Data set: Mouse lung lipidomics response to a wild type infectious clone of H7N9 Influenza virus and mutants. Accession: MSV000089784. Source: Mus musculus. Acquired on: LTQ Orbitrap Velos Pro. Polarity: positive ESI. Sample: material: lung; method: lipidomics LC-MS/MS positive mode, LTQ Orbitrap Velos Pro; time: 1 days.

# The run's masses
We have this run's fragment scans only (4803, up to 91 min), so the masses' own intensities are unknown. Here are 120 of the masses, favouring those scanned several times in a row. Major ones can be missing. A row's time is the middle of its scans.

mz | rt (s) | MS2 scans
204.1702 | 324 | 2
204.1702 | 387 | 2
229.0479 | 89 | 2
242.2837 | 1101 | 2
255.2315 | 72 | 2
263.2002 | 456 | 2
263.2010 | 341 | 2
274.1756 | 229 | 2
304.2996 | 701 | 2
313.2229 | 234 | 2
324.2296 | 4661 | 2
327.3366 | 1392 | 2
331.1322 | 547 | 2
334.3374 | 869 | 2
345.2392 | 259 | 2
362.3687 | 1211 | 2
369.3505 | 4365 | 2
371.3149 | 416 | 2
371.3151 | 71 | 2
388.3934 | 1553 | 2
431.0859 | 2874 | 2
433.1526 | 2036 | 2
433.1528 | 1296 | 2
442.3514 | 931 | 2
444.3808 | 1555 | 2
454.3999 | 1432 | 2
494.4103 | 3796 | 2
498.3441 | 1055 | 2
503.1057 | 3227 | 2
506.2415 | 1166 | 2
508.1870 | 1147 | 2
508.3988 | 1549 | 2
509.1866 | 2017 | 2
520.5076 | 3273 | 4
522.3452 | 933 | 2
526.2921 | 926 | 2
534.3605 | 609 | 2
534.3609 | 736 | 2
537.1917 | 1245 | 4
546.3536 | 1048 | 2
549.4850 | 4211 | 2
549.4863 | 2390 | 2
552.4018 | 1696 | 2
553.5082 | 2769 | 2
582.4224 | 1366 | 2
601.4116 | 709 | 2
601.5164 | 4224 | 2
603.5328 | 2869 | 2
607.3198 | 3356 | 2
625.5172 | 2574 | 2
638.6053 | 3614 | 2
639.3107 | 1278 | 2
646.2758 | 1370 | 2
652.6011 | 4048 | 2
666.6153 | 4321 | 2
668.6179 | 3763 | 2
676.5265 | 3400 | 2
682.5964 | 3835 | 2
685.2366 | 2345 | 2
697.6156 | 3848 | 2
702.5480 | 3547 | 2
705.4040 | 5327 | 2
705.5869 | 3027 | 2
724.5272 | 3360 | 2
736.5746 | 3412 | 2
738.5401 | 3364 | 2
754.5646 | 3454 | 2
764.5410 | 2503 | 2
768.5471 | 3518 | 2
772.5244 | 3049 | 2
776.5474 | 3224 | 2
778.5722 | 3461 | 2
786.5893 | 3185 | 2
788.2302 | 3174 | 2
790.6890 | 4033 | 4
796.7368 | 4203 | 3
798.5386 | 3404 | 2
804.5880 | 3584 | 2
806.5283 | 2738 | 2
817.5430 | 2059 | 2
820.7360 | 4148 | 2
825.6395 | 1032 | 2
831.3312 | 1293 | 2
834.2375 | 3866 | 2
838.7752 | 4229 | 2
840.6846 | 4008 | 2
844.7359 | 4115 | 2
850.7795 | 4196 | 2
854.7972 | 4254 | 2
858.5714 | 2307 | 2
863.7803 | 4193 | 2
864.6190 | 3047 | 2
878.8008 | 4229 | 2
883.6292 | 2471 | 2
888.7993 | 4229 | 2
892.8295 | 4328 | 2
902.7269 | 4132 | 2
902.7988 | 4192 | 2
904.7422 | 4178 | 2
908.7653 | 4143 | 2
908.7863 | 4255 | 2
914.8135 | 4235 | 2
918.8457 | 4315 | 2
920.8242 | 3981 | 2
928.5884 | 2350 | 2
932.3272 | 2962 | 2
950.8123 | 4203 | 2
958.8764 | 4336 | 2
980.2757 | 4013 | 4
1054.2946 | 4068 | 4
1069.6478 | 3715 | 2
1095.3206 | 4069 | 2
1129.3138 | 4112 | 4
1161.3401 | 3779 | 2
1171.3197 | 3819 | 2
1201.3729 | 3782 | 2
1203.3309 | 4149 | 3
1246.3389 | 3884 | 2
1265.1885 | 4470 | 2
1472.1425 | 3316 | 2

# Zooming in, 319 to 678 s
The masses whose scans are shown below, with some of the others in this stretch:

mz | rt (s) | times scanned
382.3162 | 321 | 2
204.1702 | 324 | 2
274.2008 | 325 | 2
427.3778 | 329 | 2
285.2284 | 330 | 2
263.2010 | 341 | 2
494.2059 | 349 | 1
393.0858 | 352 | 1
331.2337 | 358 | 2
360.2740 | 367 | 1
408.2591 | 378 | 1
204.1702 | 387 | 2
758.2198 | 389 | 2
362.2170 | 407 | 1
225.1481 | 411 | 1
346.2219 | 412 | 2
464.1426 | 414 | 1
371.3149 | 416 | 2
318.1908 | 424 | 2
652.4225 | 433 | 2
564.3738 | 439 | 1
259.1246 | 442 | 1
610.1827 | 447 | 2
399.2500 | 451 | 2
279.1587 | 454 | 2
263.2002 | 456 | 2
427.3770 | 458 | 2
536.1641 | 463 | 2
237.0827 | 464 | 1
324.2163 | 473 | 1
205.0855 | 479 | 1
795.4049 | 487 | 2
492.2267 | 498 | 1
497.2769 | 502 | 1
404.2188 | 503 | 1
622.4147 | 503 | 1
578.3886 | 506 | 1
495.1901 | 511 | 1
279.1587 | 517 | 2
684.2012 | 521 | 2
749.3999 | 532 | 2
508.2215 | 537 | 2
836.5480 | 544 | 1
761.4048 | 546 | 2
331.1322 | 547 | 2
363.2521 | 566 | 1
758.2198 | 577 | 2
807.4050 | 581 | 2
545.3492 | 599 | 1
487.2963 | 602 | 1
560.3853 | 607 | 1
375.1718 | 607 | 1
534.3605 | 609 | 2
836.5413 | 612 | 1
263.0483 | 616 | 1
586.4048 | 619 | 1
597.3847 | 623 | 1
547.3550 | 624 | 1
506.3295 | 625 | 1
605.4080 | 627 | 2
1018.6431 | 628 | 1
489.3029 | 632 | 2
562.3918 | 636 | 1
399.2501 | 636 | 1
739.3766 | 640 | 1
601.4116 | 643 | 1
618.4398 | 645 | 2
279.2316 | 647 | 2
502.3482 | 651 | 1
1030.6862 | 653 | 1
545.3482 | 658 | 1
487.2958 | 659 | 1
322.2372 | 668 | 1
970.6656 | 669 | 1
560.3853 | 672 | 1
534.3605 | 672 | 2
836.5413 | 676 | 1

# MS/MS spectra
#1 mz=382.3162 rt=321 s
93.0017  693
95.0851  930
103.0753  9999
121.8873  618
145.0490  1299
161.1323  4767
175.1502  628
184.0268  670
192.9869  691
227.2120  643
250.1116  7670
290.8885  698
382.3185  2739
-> Small ions: 161.1323 C12H17+, 103.0753 C5H11O2+, 95.0851 C7H11+.

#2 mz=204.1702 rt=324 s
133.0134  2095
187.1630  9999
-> Composition C9H22N3O2+; not identified further. This scan alone may not settle the call. Much of the strong signal is not assigned to this ion.

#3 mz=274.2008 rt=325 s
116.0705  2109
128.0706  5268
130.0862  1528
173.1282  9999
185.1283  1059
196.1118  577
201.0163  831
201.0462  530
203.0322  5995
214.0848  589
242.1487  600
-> Small ions: 130.0862 C6H12NO2+, 128.0706 C6H10NO2+, 116.0705 C5H10NO2+.

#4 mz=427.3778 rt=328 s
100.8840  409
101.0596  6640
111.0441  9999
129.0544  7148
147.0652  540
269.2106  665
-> Likely formula C26H50O4 ([M+H]+, ion C26H51O4+). Class: Fatty Acyls.
Structure candidates for C26H50O4 [M+H]+, most likely first:
bis(8-methylnonyl) hexanedioate, CC(C)CCCCCCCOC(=O)CCCCC(=O)OCCCCCCCC(C)C (21%)
didecyl hexanedioate, CCCCCCCCCCOC(=O)CCCCC(=O)OCCCCCCCCCC (8%)
bis(5-methyl-2-propan-2-ylhexyl) hexanedioate, CC(C)CCC(COC(=O)CCCCC(=O)OCC(CCC(C)C)C(C)C)C(C)C (3%)
not listed (68%)
Annotated peaks:
m/z 101.0596 C5H9O2+
m/z 111.0441 C6H7O2+
m/z 129.0544 C6H9O3+
m/z 147.0652 C6H11O4+
m/z 269.2106 C16H29O3+

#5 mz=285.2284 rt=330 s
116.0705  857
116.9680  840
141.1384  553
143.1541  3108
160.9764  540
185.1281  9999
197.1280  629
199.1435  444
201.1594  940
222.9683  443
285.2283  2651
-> Small ions: 143.1541 C8H19N2+, 141.1384 C8H17N2+, 116.0705 C5H10NO2+.

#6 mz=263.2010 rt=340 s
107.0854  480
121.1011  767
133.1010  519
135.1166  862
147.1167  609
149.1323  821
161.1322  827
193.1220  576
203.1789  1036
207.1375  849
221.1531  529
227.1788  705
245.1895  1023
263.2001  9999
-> Composition C17H27O2+; not identified further.
Annotated peaks:
m/z 107.0854 C8H11+
m/z 121.1011 C9H13+
m/z 133.1010 C10H13+
m/z 135.1166 C10H15+
m/z 147.1167 C11H15+
m/z 149.1323 C11H17+
m/z 161.1322 C12H17+
m/z 193.1220 C12H17O2+ loss of C5H10
m/z 203.1789 C15H23+ loss of C2H4O2
m/z 207.1375 C13H19O2+ loss of C4H8
m/z 221.1531 C14H21O2+ loss of C3H6
m/z 227.1788 C17H23+ loss of 2 H2O
m/z 245.1895 C17H25O+ loss of H2O
m/z 263.2001 C17H27O2+ precursor

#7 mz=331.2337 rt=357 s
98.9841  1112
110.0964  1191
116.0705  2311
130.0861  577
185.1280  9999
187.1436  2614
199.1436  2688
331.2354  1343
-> Formula candidates: C15H31N4O4+ 0.19. Small ions: 130.0861 C6H12NO2+, 116.0705 C5H10NO2+, 110.0964 C7H12N+.

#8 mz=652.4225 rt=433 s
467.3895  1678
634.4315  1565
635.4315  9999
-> Tentative composition C32H62NO12+. This scan alone may not settle the call. Much of the strong signal is not assigned to this ion.

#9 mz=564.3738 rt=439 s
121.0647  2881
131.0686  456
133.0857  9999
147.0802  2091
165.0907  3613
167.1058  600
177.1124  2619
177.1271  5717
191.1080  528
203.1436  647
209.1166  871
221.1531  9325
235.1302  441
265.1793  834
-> Likely formula C28H50O10 ([M+NH4]+, ion C28H54NO10+). Class: Benzene and substituted derivatives.
Structure candidates for C28H50O10 [M+NH4]+, most likely first:
CC(C)(C)c1ccc(OCCOCCOCCOCCOCCOCCOCCOCCOCCO)cc1 (in silico) (19%)
not listed (81%)
Annotated peaks:
m/z 121.0647 C8H9O+
m/z 133.0857 C6H13O3+
m/z 147.0802 C10H11O+
m/z 165.0907 C10H13O2+
m/z 167.1058 C10H15O2+
m/z 177.1124 C8H17O4+
m/z 177.1271 C12H17O+
m/z 203.1436 C14H19O+
m/z 209.1166 C12H17O3+
m/z 221.1531 C14H21O2+
m/z 265.1793 C16H25O3+

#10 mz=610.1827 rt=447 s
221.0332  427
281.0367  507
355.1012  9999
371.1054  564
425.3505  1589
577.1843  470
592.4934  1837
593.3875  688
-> Reads as siloxane background ion. This scan alone may not settle the call.

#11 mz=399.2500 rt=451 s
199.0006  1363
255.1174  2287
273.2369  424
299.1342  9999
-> Composition C18H40O7P+; not identified further. This scan alone may not settle the call. Much of the strong signal is not assigned to this ion.

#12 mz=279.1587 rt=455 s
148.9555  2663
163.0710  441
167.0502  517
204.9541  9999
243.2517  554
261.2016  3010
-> Composition C16H23O4+; not identified further. This scan alone may not settle the call. Much of the strong signal is not assigned to this ion.

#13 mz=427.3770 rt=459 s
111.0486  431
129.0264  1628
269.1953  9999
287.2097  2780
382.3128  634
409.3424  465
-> Composition C26H51O4+; not identified further. This scan alone may not settle the call. Much of the strong signal is not assigned to this ion.

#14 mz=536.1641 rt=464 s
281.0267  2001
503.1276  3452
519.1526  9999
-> Reads as siloxane background ion. This scan alone may not settle the call.

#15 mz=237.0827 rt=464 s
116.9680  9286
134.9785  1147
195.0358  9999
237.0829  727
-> Reads as inorganic or metal-containing ion.

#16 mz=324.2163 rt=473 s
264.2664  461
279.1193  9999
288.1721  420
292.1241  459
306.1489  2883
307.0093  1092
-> Tentative composition C18H30NO4+. Much of the strong signal is not assigned to this ion.

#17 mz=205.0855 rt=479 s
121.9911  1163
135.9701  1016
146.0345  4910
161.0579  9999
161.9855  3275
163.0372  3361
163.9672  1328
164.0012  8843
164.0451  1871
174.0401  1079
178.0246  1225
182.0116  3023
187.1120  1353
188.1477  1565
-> Unassigned.

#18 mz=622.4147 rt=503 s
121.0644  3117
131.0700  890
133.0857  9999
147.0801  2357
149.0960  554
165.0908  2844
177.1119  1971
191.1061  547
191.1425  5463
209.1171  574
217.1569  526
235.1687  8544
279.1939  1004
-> Small ions: 149.0960 C10H13O+, 133.0857 C6H13O3+, 131.0700 C6H11O3+. Often a marker: 133.0857 (polyethylene glycol unit); isomers are possible.

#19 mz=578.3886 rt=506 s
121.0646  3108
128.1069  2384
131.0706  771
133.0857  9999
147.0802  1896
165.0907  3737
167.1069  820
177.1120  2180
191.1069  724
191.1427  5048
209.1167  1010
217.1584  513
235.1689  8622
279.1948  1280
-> Composition C29H56NO10+; not identified further.
Annotated peaks:
m/z 121.0646 C8H9O+
m/z 131.0706 C6H11O3+
m/z 133.0857 C6H13O3+
m/z 147.0802 C10H11O+
m/z 165.0907 C10H13O2+
m/z 167.1069 C10H15O2+
m/z 177.1120 C8H17O4+
m/z 191.1069 C12H15O2+
m/z 191.1427 C13H19O+
m/z 209.1167 C12H17O3+
m/z 217.1584 C15H21O+
m/z 235.1689 C15H23O2+
m/z 279.1948 C17H27O3+

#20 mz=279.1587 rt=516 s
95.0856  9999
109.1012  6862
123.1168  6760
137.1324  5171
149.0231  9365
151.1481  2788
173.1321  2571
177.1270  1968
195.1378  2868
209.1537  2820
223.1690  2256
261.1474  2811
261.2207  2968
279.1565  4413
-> Composition C16H23O4+; not identified further. Class: Benzene and substituted derivatives.
Annotated peaks:
m/z 95.0856 C7H11+
m/z 109.1012 C8H13+
m/z 123.1168 C9H15+
m/z 137.1324 C10H17+
m/z 149.0231 C8H5O3+
m/z 151.1481 C11H19+
m/z 173.1321 C13H17+
m/z 177.1270 C12H17O+
m/z 195.1378 C12H19O2+ loss of C4H4O2
m/z 209.1537 C13H21O2+ loss of C3H2O2
m/z 223.1690 C14H23O2+ loss of C2O2
m/z 261.1474 C16H21O3+ loss of H2O
m/z 279.1565 C16H23O4+ precursor

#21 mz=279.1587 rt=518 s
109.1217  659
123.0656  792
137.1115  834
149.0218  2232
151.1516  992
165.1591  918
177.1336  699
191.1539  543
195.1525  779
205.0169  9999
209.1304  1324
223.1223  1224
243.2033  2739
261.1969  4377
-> Composition C16H23O4+; not identified further. This scan alone may not settle the call. Much of the strong signal is not assigned to this ion.

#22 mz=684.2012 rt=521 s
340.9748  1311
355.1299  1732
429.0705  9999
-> Reads as siloxane background ion. This scan alone may not settle the call.

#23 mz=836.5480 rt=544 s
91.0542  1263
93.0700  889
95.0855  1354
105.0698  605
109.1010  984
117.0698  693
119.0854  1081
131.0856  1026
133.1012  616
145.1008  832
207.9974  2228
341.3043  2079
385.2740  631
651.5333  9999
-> Small ions: 145.1008 C11H13+, 133.1012 C10H13+, 131.0856 C10H11+, 119.0854 C9H11+, 117.0698 C9H9+, 109.1010 C8H13+, 105.0698 C8H9+, 95.0855 C7H11+, 93.0700 C7H9+, 91.0542 C7H7+.

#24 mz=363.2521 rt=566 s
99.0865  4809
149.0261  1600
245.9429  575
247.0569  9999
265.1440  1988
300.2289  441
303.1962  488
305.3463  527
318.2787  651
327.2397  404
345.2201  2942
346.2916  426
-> Tentative composition C22H35O4+. Much of the strong signal is not assigned to this ion.

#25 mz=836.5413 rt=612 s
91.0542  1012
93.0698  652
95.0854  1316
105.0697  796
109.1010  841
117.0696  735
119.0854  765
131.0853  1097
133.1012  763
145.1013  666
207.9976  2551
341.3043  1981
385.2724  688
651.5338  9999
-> [M+H]+ of PS 40:6, C46H78NO10P (rule-based lipid annotation).
Annotated peaks:
m/z 91.0542 C7H7+
m/z 93.0698 C7H9+
m/z 95.0854 C7H11+
m/z 105.0697 C8H9+
m/z 109.1010 C8H13+
m/z 117.0696 C9H9+
m/z 119.0854 C9H11+
m/z 131.0853 C10H11+
m/z 133.1012 C10H13+
m/z 145.1013 C11H13+
m/z 341.3043 C21H41O3+

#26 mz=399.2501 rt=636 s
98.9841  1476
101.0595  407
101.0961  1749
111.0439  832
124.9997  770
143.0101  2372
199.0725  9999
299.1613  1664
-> Level 3: C18H39O7P | [M+H]+ | Tri(butoxyethyl)phosphate or isomer | CCCCOCCOP(=O)(OCCOCCCC)OCCOCCCC.
Annotated peaks:
m/z 124.9997 C2H6O4P+
m/z 143.0101 C2H8O5P+
m/z 199.0725 C6H16O5P+
m/z 299.1613 C12H28O6P+

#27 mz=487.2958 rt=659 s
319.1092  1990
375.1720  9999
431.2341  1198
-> Likely formula C29H43O4P ([M+H]+, ion C29H44O4P+). Class: Organic phosphoric acids and derivatives.
Structure candidates for C29H43O4P [M+H]+, most likely first:
CC(C)(C)c1cc2c(c(C(C)(C)C)c1)OP(=O)(O)Oc1c(cc(C(C)(C)C)cc1C(C)(C)C)C2 (52%)
CC(C)(C)c1ccc2c(C(C)(C)C)c1Cc1c(C(C)(C)C)ccc(c1C(C)(C)C)OP(=O)(O)O2 (4%)
COP1(=O)Oc2c(cc(C(C)(C)C)cc2C(C)(C)C)-c2cc(C(C)(C)C)cc(C(C)(C)C)c2O1 (4%)
CC(C)(C)c1cc2c(c(C(C)(C)C)c1)Cc1c(cc(C(C)(C)C)cc1C(C)(C)C)OP(=O)(O)O2 (4%)
not listed (36%)
Annotated peaks:
m/z 319.1092 C17H20O4P+
m/z 375.1720 C21H28O4P+
m/z 431.2341 C25H36O4P+ loss of C4H8

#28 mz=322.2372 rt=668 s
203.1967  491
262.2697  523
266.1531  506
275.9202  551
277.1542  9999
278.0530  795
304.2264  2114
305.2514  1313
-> Tentative composition C19H32NO3+. Much of the strong signal is not assigned to this ion.

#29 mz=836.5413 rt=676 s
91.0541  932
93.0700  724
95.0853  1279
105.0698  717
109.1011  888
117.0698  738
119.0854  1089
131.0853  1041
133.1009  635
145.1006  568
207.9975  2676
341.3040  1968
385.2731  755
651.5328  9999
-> Lipid: PS 40:6 (C46H78NO10P, [M+H]+).
Annotated peaks:
m/z 91.0541 C7H7+
m/z 93.0700 C7H9+
m/z 95.0853 C7H11+
m/z 105.0698 C8H9+
m/z 109.1011 C8H13+
m/z 117.0698 C9H9+
m/z 119.0854 C9H11+
m/z 131.0853 C10H11+
m/z 133.1009 C10H13+
m/z 145.1006 C11H13+
m/z 341.3040 C21H41O3+
m/z 385.2731 C25H37O3+

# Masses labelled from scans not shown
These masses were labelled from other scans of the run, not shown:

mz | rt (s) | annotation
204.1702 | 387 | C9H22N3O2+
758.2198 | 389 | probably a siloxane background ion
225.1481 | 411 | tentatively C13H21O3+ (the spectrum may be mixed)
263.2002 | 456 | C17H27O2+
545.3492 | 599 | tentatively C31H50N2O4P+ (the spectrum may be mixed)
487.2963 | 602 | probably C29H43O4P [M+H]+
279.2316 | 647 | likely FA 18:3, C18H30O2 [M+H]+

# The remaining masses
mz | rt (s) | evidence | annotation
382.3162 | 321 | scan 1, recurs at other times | unlabelled (perhaps background, or a peak's tail)
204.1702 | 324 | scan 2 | probably C9H22N3O2+ (the spectrum may be mixed)
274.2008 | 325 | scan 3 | unlabelled
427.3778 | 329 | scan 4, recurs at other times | probably C26H50O4 [M+H]+ (perhaps background, or a peak's tail)
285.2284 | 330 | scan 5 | unlabelled
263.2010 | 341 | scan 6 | C17H27O2+
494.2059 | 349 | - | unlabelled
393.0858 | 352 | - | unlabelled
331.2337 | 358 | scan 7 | unlabelled
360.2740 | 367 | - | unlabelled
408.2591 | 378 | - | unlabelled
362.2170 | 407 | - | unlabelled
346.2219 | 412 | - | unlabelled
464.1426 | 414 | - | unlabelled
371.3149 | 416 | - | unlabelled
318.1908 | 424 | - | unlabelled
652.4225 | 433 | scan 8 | tentatively C32H62NO12+ (the spectrum may be mixed)
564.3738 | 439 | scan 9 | probably C28H50O10 [M+NH4]+
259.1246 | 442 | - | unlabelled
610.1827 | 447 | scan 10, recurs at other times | probably a siloxane background ion (perhaps background, or a peak's tail)
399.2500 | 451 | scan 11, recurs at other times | probably C18H40O7P+ (the spectrum may be mixed) (perhaps background, or a peak's tail)
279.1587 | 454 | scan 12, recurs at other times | probably C16H23O4+ (the spectrum may be mixed) (perhaps background, or a peak's tail)
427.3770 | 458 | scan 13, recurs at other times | probably C26H51O4+ (the spectrum may be mixed) (perhaps background, or a peak's tail)
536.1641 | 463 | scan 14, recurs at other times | probably a siloxane background ion (perhaps background, or a peak's tail)
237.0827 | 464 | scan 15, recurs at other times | probably an inorganic or metal-containing ion (perhaps background, or a peak's tail)
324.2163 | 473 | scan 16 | tentatively C18H30NO4+ (the spectrum may be mixed)
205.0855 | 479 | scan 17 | unlabelled
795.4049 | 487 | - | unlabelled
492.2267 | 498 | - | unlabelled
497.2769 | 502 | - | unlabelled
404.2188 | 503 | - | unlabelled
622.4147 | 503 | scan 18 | unlabelled
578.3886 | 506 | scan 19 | C29H56NO10+
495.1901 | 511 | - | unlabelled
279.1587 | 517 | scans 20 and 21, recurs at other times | C16H23O4+ (perhaps background, or a peak's tail)
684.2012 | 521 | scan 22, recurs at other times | probably a siloxane background ion (perhaps background, or a peak's tail)
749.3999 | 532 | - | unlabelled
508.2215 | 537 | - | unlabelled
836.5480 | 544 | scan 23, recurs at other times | unlabelled (perhaps background, or a peak's tail)
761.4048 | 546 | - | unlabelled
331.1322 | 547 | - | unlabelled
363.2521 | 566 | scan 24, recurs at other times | tentatively C22H35O4+ (the spectrum may be mixed) (perhaps background, or a peak's tail)
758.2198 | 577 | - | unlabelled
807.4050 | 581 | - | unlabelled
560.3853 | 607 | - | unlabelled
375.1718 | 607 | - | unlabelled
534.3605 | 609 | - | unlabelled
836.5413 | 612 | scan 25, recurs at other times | PS 40:6, C46H78NO10P [M+H]+ (perhaps background, or a peak's tail)
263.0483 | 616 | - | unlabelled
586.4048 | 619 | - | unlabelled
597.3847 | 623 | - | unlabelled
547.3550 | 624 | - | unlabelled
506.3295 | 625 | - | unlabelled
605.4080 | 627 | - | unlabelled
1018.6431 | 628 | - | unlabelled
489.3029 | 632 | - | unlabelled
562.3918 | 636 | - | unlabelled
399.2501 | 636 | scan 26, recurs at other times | tentatively Tri(butoxyethyl)phosphate or an isomer, C18H39O7P [M+H]+, usually a lab contaminant (perhaps background, or a peak's tail)
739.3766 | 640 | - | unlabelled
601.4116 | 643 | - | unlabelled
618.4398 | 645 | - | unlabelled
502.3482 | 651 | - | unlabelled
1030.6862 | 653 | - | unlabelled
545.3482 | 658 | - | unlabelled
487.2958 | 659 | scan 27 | probably C29H43O4P [M+H]+
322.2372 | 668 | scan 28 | tentatively C19H32NO3+ (the spectrum may be mixed)
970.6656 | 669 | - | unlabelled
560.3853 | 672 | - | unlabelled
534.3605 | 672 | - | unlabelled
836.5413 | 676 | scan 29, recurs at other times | PS 40:6, C46H78NO10P [M+H]+ (perhaps background, or a peak's tail)